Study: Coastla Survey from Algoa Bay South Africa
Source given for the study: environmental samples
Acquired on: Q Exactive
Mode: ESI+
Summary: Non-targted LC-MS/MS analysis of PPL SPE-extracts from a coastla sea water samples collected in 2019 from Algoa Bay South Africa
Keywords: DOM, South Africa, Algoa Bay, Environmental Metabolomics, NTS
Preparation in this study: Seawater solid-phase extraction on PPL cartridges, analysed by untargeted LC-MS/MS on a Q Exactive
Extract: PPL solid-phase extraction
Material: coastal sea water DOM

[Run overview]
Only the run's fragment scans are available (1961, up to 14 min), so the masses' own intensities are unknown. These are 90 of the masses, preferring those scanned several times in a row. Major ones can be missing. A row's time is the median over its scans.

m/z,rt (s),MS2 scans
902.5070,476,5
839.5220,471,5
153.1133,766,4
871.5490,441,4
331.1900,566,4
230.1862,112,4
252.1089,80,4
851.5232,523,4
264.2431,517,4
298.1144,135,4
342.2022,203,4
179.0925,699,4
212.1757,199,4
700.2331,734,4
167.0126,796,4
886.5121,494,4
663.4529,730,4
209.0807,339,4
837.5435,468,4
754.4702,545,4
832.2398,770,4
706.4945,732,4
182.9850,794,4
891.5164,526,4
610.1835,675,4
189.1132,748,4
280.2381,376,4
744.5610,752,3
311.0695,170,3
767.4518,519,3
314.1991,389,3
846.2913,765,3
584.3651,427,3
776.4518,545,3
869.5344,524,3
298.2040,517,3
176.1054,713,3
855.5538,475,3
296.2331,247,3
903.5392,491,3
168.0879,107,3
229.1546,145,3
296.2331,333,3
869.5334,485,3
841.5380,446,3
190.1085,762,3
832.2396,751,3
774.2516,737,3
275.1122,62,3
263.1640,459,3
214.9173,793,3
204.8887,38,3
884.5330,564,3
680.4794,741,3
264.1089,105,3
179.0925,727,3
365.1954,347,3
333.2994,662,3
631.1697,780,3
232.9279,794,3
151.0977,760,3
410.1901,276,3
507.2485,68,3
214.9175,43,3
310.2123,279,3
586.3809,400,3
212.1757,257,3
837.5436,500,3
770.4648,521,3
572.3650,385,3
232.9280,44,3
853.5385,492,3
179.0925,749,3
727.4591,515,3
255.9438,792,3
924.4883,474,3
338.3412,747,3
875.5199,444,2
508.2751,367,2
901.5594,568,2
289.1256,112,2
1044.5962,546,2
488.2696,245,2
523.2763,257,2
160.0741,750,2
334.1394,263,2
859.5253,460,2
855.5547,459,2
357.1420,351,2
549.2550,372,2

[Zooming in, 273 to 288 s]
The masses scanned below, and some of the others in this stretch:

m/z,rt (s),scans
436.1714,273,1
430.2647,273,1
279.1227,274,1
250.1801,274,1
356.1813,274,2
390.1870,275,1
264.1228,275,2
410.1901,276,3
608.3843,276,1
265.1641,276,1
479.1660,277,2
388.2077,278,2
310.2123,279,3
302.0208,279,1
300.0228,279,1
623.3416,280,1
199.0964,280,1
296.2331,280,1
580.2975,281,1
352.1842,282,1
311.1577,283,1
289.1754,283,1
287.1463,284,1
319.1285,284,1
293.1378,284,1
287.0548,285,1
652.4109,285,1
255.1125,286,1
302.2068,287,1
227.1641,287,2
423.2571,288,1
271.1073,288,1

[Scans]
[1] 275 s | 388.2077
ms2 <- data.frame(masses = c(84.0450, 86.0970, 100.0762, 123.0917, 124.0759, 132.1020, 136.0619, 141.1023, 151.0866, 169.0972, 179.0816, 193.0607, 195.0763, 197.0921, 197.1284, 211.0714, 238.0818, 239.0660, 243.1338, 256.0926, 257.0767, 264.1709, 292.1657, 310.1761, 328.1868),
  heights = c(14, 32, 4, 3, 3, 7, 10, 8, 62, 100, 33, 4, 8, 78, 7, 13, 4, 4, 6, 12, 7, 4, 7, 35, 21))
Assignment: Best ion formula, uncertain: C17H30N3O7+.

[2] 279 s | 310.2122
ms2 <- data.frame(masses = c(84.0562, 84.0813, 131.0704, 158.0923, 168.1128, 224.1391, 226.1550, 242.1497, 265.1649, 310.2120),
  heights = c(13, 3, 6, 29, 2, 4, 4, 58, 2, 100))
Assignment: Losses from the precursor: C5H8 to 242.1497. Best ion formula, uncertain: C16H28N3O3+.

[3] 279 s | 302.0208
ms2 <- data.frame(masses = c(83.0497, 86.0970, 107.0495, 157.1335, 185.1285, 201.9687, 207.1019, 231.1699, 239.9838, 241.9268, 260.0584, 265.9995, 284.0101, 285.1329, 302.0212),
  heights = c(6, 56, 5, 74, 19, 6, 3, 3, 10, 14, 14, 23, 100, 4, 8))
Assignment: Losses from the precursor: H2O to 284.0101, 2 H2O to 265.9995. Small ions: 86.0970 C5H12N+, 83.0497 C5H7O+. Commonly read as 86.0970 (leucine or isoleucine immonium), though other structures fit.

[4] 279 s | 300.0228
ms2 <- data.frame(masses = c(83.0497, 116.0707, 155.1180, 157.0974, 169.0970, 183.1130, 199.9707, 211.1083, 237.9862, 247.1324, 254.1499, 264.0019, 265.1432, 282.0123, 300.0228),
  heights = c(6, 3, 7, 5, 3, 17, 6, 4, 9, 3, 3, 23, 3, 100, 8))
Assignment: Losses from the precursor: H2O to 282.0123, 2 H2O to 264.0019. Ion C12H15BrNO3+, likely [M+H]+ of C12H14BrNO3; structure open.

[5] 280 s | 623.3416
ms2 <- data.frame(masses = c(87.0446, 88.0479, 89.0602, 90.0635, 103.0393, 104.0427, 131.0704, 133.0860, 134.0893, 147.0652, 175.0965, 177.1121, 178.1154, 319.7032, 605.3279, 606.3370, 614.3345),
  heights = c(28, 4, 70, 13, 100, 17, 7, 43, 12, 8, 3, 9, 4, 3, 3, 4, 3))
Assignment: Best ion formula, uncertain: C33H51O11+.

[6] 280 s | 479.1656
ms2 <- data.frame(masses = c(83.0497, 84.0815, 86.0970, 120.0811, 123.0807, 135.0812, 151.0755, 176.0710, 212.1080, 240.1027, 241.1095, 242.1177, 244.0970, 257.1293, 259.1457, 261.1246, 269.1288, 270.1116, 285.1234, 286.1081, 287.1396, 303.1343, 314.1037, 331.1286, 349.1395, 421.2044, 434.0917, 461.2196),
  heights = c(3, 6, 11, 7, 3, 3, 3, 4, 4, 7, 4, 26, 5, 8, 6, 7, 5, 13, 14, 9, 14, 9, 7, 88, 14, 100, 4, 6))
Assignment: Small ions: 120.0811 C8H10N+, 86.0970 C5H12N+, 84.0815 C5H10N+.

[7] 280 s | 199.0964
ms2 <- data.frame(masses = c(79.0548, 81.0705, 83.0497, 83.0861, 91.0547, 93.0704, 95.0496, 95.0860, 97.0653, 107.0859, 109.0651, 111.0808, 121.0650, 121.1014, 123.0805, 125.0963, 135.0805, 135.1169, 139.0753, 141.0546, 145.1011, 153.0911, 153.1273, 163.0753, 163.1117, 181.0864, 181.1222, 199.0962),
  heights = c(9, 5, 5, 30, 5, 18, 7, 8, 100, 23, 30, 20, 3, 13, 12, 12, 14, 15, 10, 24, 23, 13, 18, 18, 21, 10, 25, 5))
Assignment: Ion C10H15O4+, likely [M+H]+ of C10H14O4; structure open.

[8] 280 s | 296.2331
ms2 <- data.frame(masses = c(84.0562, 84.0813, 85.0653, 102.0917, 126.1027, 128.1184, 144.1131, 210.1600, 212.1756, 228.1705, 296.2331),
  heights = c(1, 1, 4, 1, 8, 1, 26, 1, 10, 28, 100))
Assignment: Losses from the precursor: C5H8 to 228.1705. Ion C16H30N3O2+, likely [M+H]+ of C16H29N3O2; structure open.

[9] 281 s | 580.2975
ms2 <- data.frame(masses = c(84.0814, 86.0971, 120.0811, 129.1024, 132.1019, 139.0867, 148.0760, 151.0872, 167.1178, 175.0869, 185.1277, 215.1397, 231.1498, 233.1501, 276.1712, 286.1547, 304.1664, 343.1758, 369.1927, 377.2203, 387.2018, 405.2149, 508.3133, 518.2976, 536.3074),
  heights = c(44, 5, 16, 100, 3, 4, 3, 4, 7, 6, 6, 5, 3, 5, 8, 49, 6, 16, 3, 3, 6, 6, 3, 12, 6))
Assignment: Best ion formula, uncertain: C27H42N5O9+.

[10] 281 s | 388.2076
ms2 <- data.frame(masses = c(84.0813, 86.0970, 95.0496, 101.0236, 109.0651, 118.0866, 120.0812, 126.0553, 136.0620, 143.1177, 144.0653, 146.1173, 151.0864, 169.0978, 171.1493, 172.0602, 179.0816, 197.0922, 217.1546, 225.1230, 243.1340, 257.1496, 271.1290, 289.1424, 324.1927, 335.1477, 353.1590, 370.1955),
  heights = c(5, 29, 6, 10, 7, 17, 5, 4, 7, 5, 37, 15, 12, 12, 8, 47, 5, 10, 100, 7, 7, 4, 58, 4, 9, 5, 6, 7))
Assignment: Ion C17H30N3O7+, likely [M+H]+ of C17H29N3O7; structure open. Likely class: Carboxylic acids and derivatives.
Ranked candidates for C17H29N3O7 [M+H]+: CC(NC(=O)CCC(=O)O)C(=O)NC(C(=O)NC(C(=O)O)C(C)C)C(C)C (in silico): 0.12; not listed: 0.88

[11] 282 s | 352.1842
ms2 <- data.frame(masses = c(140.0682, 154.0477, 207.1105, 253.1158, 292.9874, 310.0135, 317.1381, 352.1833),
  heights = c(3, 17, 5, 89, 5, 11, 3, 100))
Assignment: Ion C15H27N3NaO5+, likely [M+Na]+ of C15H27N3O5; structure open.

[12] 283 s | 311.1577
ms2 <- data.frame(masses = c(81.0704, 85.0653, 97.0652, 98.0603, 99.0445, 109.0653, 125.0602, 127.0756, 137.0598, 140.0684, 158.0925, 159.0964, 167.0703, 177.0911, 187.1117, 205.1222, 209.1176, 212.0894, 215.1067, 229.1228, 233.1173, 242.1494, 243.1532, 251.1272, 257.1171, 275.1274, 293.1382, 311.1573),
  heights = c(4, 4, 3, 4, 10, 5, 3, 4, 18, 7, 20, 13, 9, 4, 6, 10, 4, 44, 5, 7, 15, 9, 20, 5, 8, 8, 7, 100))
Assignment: Ion formula C13H24N2NaO5+; adduct and structure open. This ion alone may not settle the call.

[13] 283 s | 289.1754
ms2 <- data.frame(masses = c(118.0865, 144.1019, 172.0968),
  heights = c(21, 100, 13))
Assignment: Ion C13H25N2O5+, likely [M+H]+ of C13H24N2O5; structure open.

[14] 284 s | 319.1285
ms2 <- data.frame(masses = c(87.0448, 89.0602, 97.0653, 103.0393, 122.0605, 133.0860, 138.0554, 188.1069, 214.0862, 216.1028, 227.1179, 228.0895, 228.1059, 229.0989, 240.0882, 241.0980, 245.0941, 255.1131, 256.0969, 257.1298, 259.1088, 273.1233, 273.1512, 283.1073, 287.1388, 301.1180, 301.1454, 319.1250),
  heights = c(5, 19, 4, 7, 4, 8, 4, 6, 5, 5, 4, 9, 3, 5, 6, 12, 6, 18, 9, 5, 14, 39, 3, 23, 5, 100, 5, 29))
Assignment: Ion C16H19N2O5+, likely [M+H]+ of C16H18N2O5; structure open.

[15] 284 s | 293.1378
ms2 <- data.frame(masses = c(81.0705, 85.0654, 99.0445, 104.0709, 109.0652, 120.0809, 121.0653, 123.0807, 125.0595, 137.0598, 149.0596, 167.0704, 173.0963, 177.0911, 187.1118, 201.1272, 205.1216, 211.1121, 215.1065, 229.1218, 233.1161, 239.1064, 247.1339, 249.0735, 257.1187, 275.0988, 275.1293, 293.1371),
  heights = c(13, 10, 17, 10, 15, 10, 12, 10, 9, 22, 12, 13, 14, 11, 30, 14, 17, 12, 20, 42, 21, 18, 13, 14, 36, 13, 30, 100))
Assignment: Losses from the precursor: CH2O2 to 247.1339, 3 H2O to 239.1064, CH2O2 + H2O to 229.1218. Small ions: 121.0653 C8H9O+, 109.0652 C7H9O+, 104.0709 C4H10NO2+, 99.0445 C5H7O2+, 81.0705 C6H9+.

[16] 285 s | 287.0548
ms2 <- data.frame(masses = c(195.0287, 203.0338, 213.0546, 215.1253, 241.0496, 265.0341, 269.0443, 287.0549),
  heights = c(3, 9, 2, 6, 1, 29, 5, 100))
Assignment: Losses from the precursor: H2O to 269.0443. Ion formula C15H11O6+; adduct and structure open.

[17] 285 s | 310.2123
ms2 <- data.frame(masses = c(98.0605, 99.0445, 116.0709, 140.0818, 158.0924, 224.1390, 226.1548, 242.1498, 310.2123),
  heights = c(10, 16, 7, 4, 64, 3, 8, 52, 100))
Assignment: Losses from the precursor: C5H8 to 242.1498. Best ion formula, uncertain: C16H28N3O3+. A better scan would help confirm this.

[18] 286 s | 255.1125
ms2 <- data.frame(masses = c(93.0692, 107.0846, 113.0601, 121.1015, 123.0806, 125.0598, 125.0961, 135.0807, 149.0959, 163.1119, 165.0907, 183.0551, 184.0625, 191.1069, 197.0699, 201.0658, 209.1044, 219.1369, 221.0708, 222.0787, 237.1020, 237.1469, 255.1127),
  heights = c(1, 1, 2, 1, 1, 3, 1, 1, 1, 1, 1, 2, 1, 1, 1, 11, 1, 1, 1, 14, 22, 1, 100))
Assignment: Ion formula C15H15N2O2+; adduct and structure open.

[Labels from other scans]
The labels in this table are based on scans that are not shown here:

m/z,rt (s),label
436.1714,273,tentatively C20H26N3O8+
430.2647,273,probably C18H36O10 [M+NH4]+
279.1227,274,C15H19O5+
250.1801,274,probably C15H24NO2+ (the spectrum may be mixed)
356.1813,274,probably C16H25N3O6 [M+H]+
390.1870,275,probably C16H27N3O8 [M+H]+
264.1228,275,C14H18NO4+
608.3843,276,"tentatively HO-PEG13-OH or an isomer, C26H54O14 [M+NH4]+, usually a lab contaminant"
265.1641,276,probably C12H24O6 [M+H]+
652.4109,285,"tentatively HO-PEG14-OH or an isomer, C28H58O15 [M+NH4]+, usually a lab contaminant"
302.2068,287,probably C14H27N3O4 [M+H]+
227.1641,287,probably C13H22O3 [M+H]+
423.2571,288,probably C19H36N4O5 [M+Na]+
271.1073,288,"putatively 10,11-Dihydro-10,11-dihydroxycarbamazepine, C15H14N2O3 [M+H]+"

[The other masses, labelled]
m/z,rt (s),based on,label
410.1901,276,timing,probably [M+Na]+ of the molecule that gives 388.2077 (C17H29N3O7)
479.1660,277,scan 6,unlabelled
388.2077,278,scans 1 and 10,probably C17H29N3O7 [M+H]+
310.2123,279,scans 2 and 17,tentatively C16H28N3O3+
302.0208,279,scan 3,unlabelled
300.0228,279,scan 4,probably C12H14BrNO3 [M+H]+
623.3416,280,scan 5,tentatively C33H51O11+
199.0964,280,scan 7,probably C10H14O4 [M+H]+
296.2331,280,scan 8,probably C16H29N3O2 [M+H]+
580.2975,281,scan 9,tentatively C27H42N5O9+
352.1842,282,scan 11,probably C15H27N3O5 [M+Na]+
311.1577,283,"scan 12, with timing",probably [M+Na]+ of the molecule that gives 289.1754 (C13H24N2O5)
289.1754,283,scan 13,probably C13H24N2O5 [M+H]+
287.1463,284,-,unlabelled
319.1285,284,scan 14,probably C16H18N2O5 [M+H]+
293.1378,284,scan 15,unlabelled
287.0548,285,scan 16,probably C15H11O6+
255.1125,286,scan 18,C15H15N2O2+

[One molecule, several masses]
- At 278 s, 2 masses probably come from one molecule, C17H29N3O7: 388.2077 [M+H]+ and 410.1901 [M+Na]+.
- At 283 s, 2 masses probably come from one molecule, C13H24N2O5: 289.1754 [M+H]+ and 311.1577 [M+Na]+.